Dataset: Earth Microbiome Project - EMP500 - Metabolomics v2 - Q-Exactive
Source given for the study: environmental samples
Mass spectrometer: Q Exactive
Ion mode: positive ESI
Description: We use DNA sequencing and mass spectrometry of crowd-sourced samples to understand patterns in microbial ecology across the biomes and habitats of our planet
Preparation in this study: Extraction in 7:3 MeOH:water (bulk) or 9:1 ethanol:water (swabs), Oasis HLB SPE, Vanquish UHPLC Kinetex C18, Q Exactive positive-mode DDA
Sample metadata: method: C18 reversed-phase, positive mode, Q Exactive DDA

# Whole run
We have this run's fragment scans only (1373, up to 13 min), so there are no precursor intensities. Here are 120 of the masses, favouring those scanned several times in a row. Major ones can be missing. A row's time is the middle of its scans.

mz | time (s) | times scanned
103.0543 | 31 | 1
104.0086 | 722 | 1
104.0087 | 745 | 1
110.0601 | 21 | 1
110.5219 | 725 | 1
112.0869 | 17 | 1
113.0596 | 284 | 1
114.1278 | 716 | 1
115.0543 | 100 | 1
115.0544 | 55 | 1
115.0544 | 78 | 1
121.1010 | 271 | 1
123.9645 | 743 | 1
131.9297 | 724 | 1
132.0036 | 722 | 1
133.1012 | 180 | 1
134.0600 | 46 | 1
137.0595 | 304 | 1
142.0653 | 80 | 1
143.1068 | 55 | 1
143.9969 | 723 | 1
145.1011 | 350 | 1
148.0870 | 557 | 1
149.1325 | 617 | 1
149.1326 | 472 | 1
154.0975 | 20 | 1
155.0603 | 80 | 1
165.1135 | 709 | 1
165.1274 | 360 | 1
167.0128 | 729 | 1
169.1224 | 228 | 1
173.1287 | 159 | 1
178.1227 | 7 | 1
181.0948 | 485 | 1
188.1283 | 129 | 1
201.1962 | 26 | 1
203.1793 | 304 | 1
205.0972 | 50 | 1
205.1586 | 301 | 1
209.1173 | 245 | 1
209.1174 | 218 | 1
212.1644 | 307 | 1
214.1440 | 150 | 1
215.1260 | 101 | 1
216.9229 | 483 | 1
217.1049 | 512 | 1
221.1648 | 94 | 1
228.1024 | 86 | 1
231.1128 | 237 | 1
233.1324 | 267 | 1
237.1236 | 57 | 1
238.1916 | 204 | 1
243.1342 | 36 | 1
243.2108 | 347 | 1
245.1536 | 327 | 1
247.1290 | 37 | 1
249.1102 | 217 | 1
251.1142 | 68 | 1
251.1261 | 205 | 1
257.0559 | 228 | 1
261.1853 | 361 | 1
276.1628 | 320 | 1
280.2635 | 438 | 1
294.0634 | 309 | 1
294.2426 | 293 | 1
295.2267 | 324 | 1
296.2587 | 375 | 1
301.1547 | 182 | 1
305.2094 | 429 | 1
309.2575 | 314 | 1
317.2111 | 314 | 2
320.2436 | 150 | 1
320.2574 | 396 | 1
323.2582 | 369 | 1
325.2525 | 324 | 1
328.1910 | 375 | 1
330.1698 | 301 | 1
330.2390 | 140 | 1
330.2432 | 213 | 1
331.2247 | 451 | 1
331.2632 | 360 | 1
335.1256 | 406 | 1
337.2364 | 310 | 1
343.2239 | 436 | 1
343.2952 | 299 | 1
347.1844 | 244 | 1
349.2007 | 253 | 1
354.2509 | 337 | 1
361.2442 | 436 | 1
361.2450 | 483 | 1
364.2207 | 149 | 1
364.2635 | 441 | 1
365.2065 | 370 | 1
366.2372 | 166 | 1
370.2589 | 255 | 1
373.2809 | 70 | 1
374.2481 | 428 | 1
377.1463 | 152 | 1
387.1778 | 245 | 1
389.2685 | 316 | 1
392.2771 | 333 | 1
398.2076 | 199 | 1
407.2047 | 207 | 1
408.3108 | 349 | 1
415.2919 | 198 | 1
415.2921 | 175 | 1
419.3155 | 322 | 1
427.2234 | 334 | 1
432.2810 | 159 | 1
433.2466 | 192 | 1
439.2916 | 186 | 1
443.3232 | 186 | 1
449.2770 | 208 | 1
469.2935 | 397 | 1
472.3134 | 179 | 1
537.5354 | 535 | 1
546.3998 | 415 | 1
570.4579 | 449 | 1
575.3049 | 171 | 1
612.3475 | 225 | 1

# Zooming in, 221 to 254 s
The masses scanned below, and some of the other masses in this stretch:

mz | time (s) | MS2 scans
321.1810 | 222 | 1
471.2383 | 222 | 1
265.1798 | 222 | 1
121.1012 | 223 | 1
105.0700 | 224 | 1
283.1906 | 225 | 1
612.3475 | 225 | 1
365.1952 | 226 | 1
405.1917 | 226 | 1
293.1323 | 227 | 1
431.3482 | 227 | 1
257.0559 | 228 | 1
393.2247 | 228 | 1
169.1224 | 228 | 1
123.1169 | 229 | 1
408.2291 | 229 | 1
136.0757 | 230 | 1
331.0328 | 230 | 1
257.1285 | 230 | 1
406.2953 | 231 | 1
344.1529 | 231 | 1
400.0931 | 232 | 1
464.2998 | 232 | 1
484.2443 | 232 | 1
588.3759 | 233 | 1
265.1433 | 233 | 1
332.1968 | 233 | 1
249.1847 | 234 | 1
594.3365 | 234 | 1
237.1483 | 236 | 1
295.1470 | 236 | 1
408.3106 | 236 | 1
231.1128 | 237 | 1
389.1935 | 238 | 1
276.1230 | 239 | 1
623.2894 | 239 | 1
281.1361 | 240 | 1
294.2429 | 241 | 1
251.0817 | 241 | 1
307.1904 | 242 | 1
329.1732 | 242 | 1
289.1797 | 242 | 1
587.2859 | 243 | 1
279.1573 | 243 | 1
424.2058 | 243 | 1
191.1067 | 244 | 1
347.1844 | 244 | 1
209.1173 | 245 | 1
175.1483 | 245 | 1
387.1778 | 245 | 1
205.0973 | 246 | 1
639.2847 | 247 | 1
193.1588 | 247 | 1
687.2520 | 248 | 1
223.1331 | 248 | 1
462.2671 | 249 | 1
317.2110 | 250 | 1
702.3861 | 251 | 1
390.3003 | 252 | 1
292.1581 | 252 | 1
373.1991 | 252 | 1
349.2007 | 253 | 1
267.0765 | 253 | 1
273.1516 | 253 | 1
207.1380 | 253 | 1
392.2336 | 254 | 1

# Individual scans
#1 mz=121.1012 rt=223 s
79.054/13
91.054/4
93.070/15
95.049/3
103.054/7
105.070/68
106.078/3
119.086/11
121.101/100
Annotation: Ion formula C9H13+; adduct and structure open. Likely class: Benzene and substituted derivatives.
Assigned peaks: 79.054 C6H7+ | 91.054 C7H7+ | 93.070 C7H9+ | 105.070 C8H9+ | 121.101 precursor

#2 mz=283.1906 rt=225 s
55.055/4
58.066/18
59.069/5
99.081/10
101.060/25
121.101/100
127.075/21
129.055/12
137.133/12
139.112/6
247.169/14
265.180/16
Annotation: Ion formula C16H27O4+; adduct and structure open.
Assigned peaks: 55.055 C4H7+ | 99.081 C6H11O+ | 101.060 C5H9O2+ | 121.101 C9H13+ | 127.075 C7H11O2+ | 129.055 C6H9O3+ | 137.133 C10H17+ | 139.112 C9H15O+ | 247.169 C16H23O2+ | 265.180 C16H25O3+

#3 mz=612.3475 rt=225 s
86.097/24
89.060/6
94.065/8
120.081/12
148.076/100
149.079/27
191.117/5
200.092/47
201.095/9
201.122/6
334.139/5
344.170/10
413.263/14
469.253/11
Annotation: Likely formula C33H46N4O7 ([M+H]+, ion C33H47N4O7+). The selected precursor is its M+1 isotope peak.

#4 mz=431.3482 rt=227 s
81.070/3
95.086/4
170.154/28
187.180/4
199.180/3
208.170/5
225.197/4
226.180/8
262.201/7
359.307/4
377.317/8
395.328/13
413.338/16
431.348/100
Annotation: Tentative composition C23H47N2O5+.
Assigned peaks: 81.070 C6H9+ | 95.086 C7H11+ | 170.154 C10H20NO+ | 187.180 C10H23N2O+ | 199.180 C11H23N2O+ | 208.170 C13H22NO+ | 225.197 C13H25N2O+ | 226.180 C13H24NO2+ | 262.201 C13H28NO4+ | 359.307 C23H39N2O+ | 377.317 C23H41N2O2+ | 395.328 C23H43N2O3+ | 413.338 C23H45N2O4+ | 431.348 precursor

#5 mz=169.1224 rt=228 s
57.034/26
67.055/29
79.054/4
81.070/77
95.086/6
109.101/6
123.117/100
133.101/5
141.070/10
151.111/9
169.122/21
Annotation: Likely formula C10H16O2 ([M+H]+, ion C10H17O2+).
Candidates for C10H16O2 [M+H]+, with the chance of each: 0.06 Chrysanthemic acid, CC(C)=CC1C(C(=O)O)C1(C)C | 0.06 CC1COC(=O)C2C(C)CCC12 | 0.88 something else
Assigned peaks: 57.034 C3H5O+ | 67.055 C5H7+ | 79.054 C6H7+ | 81.070 C6H9+ | 95.086 C7H11+ | 109.101 C8H13+ | 123.117 C9H15+ | 133.101 C10H13+ | 151.111 C10H15O+ | 169.122 precursor

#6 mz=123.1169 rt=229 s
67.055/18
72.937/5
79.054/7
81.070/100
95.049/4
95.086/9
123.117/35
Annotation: Ion formula C9H15+; adduct and structure open.
Assigned peaks: 67.055 C5H7+ | 79.054 C6H7+ | 81.070 C6H9+ | 95.086 C7H11+ | 123.117 precursor

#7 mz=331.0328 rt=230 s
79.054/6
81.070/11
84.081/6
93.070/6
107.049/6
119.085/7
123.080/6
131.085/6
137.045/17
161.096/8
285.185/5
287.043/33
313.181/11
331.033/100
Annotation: Precursor loses CO2 to 287.043. Small ions: 137.045 C5H5N4O+, 123.080 C8H11O+, 119.085 C9H11+, 107.049 C7H7O+, 93.070 C7H9+, 84.081 C5H10N+, 81.070 C6H9+, 79.054 C6H7+.

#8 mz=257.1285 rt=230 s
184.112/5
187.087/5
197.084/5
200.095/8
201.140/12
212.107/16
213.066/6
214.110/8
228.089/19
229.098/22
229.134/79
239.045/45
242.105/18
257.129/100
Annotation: Ion formula C15H17N2O2+; adduct and structure open.
Assigned peaks: 184.112 C13H14N+ | 187.087 C11H11N2O+ | 200.095 C12H12N2O+• | 212.107 C14H14NO+ | 213.066 C12H9N2O2+ | 214.110 C13H14N2O+• | 228.089 C13H12N2O2+• | 229.134 C14H17N2O+ | 242.105 C14H14N2O2+• | 257.129 precursor

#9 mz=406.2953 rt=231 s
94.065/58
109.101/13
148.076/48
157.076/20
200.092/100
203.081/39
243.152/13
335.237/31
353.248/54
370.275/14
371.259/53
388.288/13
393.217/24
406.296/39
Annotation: Ion formula C24H40NO4+; adduct and structure open. Likely class: Steroids and steroid derivatives.
Assigned peaks: 94.065 C6H8N+ | 109.101 C8H13+ | 148.076 C9H10NO+ | 200.092 C9H14NO4+ | 335.237 C24H31O+ | 353.248 C24H33O2+ | 370.275 C24H36NO2+ | 371.259 C24H35O3+ | 406.296 precursor

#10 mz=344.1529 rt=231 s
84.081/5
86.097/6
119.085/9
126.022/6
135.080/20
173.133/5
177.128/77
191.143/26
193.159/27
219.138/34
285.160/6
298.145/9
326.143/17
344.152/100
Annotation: Likely formula C16H25NO5S ([M+H]+, ion C16H26NO5S+).
Assigned peaks: 84.081 C5H10N+ | 86.097 C5H12N+ | 119.085 C9H11+ | 126.022 C2H8NO3S+ | 135.080 C9H11O+ | 173.133 C13H17+ | 177.128 C12H17O+ | 191.143 C13H19O+ | 193.159 C13H21O+ | 219.138 C14H19O2+ | 326.143 C16H24NO4S+ | 344.152 precursor

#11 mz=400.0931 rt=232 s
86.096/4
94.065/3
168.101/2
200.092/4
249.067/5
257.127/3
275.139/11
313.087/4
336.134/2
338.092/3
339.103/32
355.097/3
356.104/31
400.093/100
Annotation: Precursor loses CO2 to 356.104. Small ions: 94.065 C6H8N+, 86.096 C5H12N+.

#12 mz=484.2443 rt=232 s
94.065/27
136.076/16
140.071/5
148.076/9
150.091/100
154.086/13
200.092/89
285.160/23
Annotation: Tentative composition C26H34N3O6+.
Assigned peaks: 94.065 C6H8N+ | 136.076 C8H10NO+ | 140.071 C7H10NO2+ | 148.076 C9H10NO+ | 150.091 C9H12NO+ | 154.086 C8H12NO2+ | 200.092 C9H14NO4+ | 285.160 C17H21N2O2+

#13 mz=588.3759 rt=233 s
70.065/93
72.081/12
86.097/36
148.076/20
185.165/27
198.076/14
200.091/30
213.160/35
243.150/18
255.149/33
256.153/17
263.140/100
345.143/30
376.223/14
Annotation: Likely formula C31H49N5O6 ([M+H]+, ion C31H50N5O6+). Likely class: Polypeptides.
Candidates for C31H49N5O6 [M+H]+, with the chance of each: 0.08 CCC(C)C(NC(=O)C(N)C(C)C)C(=O)NC(C(=O)N1CCCC1C(=O)NC(Cc1ccccc1)C(=O)O)C(C)CC (in silico) | 0.03 CC(C)CC(N)C(=O)NC(C(=O)NC(CC(C)C)C(=O)N1CCCC1C(=O)NC(Cc1ccccc1)C(=O)O)C(C)C (in silico) | 0.89 something else
Assigned peaks: 70.065 C4H8N+ | 72.081 C4H10N+ | 86.097 C5H12N+ | 148.076 C9H10NO+ | 185.165 C10H21N2O+ | 198.076 C9H12NO4+ | 213.160 C11H21N2O2+ | 243.150 C15H19N2O+ | 255.149 C16H19N2O+ | 256.153 C11H20N4O3+• | 263.140 C14H19N2O3+ | 376.223 C20H30N3O4+

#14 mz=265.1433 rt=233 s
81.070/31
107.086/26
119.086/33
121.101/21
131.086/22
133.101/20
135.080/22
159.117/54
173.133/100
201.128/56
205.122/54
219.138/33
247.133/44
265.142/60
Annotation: Formula C15H20O4, ion [M+H]+. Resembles Burrodin (C=C1C(=O)OC2CC(C)C3C(O)CC(=O)C3(C)CC12) but not peak for peak; possibly an isomer. Belongs to Lipids and lipid-like molecules > Prenol lipids.
Assigned peaks: 81.070 C6H9+ | 107.086 C8H11+ | 119.086 C9H11+ | 121.101 C9H13+ | 131.086 C10H11+ | 133.101 C10H13+ | 135.080 C9H11O+ | 159.117 C12H15+ | 173.133 C13H17+ | 201.128 C14H17O+ | 205.122 C13H17O2+ | 219.138 C14H19O2+ | 247.133 C15H19O3+ | 265.142 precursor

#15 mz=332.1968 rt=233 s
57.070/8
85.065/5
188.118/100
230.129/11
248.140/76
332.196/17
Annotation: Tentative composition C18H26N3O3+. Another ion of the same compound would help confirm this.
Assigned peaks: 57.070 C4H9+ | 85.065 C5H9O+ | 188.118 C11H14N3+ | 230.129 C13H16N3O+ | 248.140 C13H18N3O2+ | 332.196 precursor

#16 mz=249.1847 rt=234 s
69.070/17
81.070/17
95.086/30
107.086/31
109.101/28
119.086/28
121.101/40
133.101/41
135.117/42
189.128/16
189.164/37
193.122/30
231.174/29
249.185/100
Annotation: Ion formula C16H25O2+; adduct and structure open.
Assigned peaks: 69.070 C5H9+ | 81.070 C6H9+ | 95.086 C7H11+ | 107.086 C8H11+ | 109.101 C8H13+ | 119.086 C9H11+ | 121.101 C9H13+ | 133.101 C10H13+ | 135.117 C10H15+ | 189.128 C13H17O+ | 189.164 C14H21+ | 193.122 C12H17O2+ | 231.174 C16H23O+ | 249.185 precursor

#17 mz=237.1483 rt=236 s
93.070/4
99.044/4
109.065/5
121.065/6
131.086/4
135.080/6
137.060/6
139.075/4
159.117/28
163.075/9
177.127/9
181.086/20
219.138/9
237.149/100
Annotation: Likely formula C14H20O3 ([M+H]+, ion C14H21O3+).
Assigned peaks: 93.070 C7H9+ | 99.044 C5H7O2+ | 109.065 C7H9O+ | 121.065 C8H9O+ | 131.086 C10H11+ | 135.080 C9H11O+ | 137.060 C8H9O2+ | 139.075 C8H11O2+ | 159.117 C12H15+ | 163.075 C10H11O2+ | 177.127 C12H17O+ | 181.086 C10H13O3+ | 219.138 C14H19O2+ | 237.149 precursor

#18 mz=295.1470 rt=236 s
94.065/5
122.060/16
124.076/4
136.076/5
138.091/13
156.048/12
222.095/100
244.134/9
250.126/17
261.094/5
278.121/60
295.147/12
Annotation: Formula only (level 4): ion C15H23N2O2S+; adduct uncertain.
Assigned peaks: 94.065 C6H8N+ | 122.060 C7H8NO+ | 124.076 C7H10NO+ | 136.076 C8H10NO+ | 138.091 C8H12NO+ | 156.048 C7H10NOS+ | 222.095 C12H16NOS+ | 244.134 C15H18NO2+ | 250.126 C14H20NOS+ | 278.121 C15H20NO2S+ | 295.147 precursor

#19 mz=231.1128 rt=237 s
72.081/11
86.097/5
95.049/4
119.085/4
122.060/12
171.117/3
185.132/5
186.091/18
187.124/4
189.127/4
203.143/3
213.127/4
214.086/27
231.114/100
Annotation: Likely formula C13H14N2O2 ([M+H]+, ion C13H15N2O2+).
Candidates for C13H14N2O2 [M+H]+, with the chance of each: 0.10 4-amino-2-[(5-amino-2-hydroxyphenyl)methyl]phenol, Nc1ccc(O)c(Cc2cc(N)ccc2O)c1 | 0.06 4,4'-Methylenebis(2-aminophenol), Nc1cc(Cc2ccc(O)c(N)c2)ccc1O | 0.04 4-amino-3-[(2-amino-5-hydroxyphenyl)methyl]phenol, Nc1ccc(O)cc1Cc1cc(O)ccc1N | 0.04 2-amino-5-[(4-amino-3-hydroxyphenyl)methyl]phenol, Nc1ccc(Cc2ccc(N)c(O)c2)cc1O | 0.76 something else
Assigned peaks: 72.081 C4H10N+ | 95.049 C6H7O+ | 119.085 C9H11+ | 122.060 C7H8NO+ | 186.091 C12H12NO+ | 214.086 C13H12NO2+ | 231.114 precursor

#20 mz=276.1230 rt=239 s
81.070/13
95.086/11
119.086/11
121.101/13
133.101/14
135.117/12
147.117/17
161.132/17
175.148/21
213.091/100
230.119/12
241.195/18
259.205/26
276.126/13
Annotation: Tentative composition C15H18NO4+.
Assigned peaks: 81.070 C6H9+ | 95.086 C7H11+ | 119.086 C9H11+ | 121.101 C9H13+ | 133.101 C10H13+ | 135.117 C10H15+ | 147.117 C11H15+ | 161.132 C12H17+ | 213.091 C14H13O2+ | 230.119 C14H16NO2+ | 276.126 precursor

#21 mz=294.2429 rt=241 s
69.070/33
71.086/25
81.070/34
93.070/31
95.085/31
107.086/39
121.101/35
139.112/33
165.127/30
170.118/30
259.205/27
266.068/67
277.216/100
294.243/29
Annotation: Tentative composition C18H32NO2+.
Assigned peaks: 69.070 C5H9+ | 71.086 C5H11+ | 81.070 C6H9+ | 93.070 C7H9+ | 95.085 C7H11+ | 107.086 C8H11+ | 121.101 C9H13+ | 139.112 C9H15O+ | 165.127 C11H17O+ | 170.118 C9H16NO2+ | 259.205 C18H27O+ | 277.216 C18H29O2+ | 294.243 precursor

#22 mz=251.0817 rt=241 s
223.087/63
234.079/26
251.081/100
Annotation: Likely formula C15H10N2O2 ([M+H]+, ion C15H11N2O2+).
Candidates for C15H10N2O2 [M+H]+, with the chance of each: 0.41 5-hydroxy-10H-indolo[3,2-b]quinolin-11-one, O=c1c2ccccc2n(O)c2c1[nH]c1ccccc12 | 0.04 O=c1c2ccccc2[nH]c2c1[nH]c1ccc(O)cc12 (in silico) | 0.55 something else
Assigned peaks: 223.087 C14H11N2O+ | 234.079 C15H10N2O+• | 251.081 precursor

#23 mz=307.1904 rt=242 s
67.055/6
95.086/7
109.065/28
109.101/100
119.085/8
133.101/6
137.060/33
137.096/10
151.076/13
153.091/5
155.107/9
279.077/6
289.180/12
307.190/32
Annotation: Ion formula C18H27O4+; adduct and structure open.
Assigned peaks: 67.055 C5H7+ | 95.086 C7H11+ | 109.065 C7H9O+ | 109.101 C8H13+ | 119.085 C9H11+ | 133.101 C10H13+ | 137.060 C8H9O2+ | 137.096 C9H13O+ | 151.076 C9H11O2+ | 153.091 C9H13O2+ | 155.107 C9H15O2+ | 289.180 C18H25O3+ | 307.190 precursor

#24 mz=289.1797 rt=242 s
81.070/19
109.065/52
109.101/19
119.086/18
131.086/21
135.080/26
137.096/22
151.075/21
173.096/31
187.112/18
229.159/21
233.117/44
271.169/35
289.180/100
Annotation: Ion formula C18H25O3+; adduct and structure open.
Assigned peaks: 81.070 C6H9+ | 109.065 C7H9O+ | 109.101 C8H13+ | 119.086 C9H11+ | 131.086 C10H11+ | 135.080 C9H11O+ | 137.096 C9H13O+ | 151.075 C9H11O2+ | 173.096 C12H13O+ | 187.112 C13H15O+ | 229.159 C16H21O+ | 233.117 C14H17O3+ | 271.169 C18H23O2+ | 289.180 precursor

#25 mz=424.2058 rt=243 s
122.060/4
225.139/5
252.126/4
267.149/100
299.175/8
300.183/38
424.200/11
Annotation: Formula candidates: C24H30N3O2S+, score 0.61. Top candidate: [M+H]+ of C24H29N3O2S. Assuming C24H30N3O2S+: assigned ions: 299.175 C18H23N2O2+, 267.149 C17H19N2O+, 225.139 C15H17N2+, 122.060 C7H8NO+.

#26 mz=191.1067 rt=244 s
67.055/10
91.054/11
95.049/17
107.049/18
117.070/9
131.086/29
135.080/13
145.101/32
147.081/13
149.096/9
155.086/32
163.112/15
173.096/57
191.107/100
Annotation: Ion formula C12H15O2+; adduct and structure open.
Assigned peaks: 67.055 C5H7+ | 91.054 C7H7+ | 95.049 C6H7O+ | 107.049 C7H7O+ | 117.070 C9H9+ | 131.086 C10H11+ | 135.080 C9H11O+ | 145.101 C11H13+ | 147.081 C10H11O+ | 149.096 C10H13O+ | 155.086 C12H11+ | 163.112 C11H15O+ | 173.096 C12H13O+ | 191.107 precursor

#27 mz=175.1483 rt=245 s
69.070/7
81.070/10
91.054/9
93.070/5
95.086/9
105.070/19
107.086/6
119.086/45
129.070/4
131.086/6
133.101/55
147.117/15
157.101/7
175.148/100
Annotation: Ion formula C13H19+; adduct and structure open.
Candidates for C13H20O [M+H-H2O]+, with the chance of each: 0.12 2,5,5-trimethyl-1,3,6,7-tetrahydronaphthalen-2-ol, CC1(O)CC=C2C(=CCCC2(C)C)C1 | 0.03 CC1=CC2=CC(O)CC(C)(C)C2CC1 (in silico) | 0.85 something else
Assigned peaks: 69.070 C5H9+ | 81.070 C6H9+ | 91.054 C7H7+ | 93.070 C7H9+ | 95.086 C7H11+ | 105.070 C8H9+ | 107.086 C8H11+ | 119.086 C9H11+ | 131.086 C10H11+ | 133.101 C10H13+ | 147.117 C11H15+ | 175.148 precursor

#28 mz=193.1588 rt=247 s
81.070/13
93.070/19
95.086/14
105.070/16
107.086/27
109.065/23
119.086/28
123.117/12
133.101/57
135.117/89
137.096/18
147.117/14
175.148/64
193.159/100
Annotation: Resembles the [M+H-2H2O]+ spectrum of 12-Hydroxy lauric acid (O=C(O)CCCCCCCCCCCO, m/z 181.1587); the precursor differs by +C. Ion formula C13H21O+. The scaffold is a hypothesis.
Assigned peaks: 81.070 C6H9+ | 93.070 C7H9+ | 95.086 C7H11+ | 105.070 C8H9+ | 107.086 C8H11+ | 109.065 C7H9O+ | 119.086 C9H11+ | 123.117 C9H15+ | 133.101 C10H13+ | 135.117 C10H15+ | 137.096 C9H13O+ | 147.117 C11H15+ | 175.148 C13H19+ | 193.159 precursor

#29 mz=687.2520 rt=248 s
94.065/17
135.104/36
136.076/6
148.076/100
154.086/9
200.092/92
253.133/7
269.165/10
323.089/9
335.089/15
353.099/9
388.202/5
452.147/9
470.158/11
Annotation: Small ions: 154.086 C8H12NO2+, 136.076 C8H10NO+, 94.065 C6H8N+.

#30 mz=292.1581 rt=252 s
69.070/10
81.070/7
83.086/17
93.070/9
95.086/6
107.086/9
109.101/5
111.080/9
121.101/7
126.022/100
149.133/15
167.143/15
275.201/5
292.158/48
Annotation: Tentatively the lipid FA 11:1 amide of taurine (C13H25NO4S, [M+H]+).
Assigned peaks: 69.070 C5H9+ | 81.070 C6H9+ | 83.086 C6H11+ | 93.070 C7H9+ | 95.086 C7H11+ | 107.086 C8H11+ | 109.101 C8H13+ | 111.080 C7H11O+ | 121.101 C9H13+ | 126.022 C2H8NO3S+ | 149.133 C11H17+ | 167.143 C11H19O+ | 292.158 precursor

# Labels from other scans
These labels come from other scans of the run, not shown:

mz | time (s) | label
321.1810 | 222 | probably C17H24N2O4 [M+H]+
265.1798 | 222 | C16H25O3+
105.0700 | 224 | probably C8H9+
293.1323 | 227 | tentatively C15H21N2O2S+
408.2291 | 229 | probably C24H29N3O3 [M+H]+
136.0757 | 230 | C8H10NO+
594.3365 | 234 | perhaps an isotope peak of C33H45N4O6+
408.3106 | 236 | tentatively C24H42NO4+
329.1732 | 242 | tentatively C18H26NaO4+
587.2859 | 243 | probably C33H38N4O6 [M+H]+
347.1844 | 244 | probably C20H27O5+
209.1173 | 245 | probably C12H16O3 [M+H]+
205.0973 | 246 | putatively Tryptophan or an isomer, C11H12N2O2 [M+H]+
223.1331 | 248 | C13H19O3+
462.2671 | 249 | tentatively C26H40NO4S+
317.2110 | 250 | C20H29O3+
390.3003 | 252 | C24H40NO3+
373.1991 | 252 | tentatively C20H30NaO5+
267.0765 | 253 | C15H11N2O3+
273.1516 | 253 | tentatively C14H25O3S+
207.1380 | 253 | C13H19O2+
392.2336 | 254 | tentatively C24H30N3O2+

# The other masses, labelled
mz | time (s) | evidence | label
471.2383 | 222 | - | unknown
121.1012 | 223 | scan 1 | C9H13+
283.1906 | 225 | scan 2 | C16H27O4+
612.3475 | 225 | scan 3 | perhaps an isotope peak of C33H47N4O7+
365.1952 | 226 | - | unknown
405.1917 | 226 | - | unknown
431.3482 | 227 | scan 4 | tentatively C23H47N2O5+
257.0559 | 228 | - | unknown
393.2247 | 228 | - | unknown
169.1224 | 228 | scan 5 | probably C10H16O2 [M+H]+
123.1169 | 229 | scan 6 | C9H15+
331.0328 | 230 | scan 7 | unknown
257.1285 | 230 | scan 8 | C15H17N2O2+
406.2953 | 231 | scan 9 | C24H40NO4+
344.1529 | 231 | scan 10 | probably C16H25NO5S [M+H]+
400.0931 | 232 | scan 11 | unknown
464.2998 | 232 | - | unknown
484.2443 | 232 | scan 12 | tentatively C26H34N3O6+
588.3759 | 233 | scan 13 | probably C31H49N5O6 [M+H]+
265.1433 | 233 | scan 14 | tentatively Burrodin or an isomer, C15H20O4 [M+H]+
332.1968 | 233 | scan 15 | tentatively C18H26N3O3+
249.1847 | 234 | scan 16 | C16H25O2+
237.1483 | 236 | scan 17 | probably C14H20O3 [M+H]+
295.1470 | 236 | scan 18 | C15H23N2O2S+
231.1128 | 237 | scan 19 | probably C13H14N2O2 [M+H]+
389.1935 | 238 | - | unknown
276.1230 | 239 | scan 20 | tentatively C15H18NO4+
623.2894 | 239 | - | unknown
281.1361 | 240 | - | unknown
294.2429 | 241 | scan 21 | tentatively C18H32NO2+
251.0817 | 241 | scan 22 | probably C15H10N2O2 [M+H]+
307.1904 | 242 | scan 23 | C18H27O4+
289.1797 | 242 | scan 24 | C18H25O3+
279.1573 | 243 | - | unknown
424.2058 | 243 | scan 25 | unknown
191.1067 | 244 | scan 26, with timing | probably [M+H-H2O]+ of the molecule that gives 209.1173 (C12H16O3)
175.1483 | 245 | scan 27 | C13H19+
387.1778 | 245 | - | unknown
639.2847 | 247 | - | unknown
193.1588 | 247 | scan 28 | C13H21O+
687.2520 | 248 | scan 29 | unknown
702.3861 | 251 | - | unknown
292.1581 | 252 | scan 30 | tentatively FA 11:1 amide of taurine, C13H25NO4S [M+H]+
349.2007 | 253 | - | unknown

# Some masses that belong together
- At 245 s, 2 masses probably come from one molecule, C12H16O3: 209.1173 [M+H]+ and 191.1067 [M+H-H2O]+.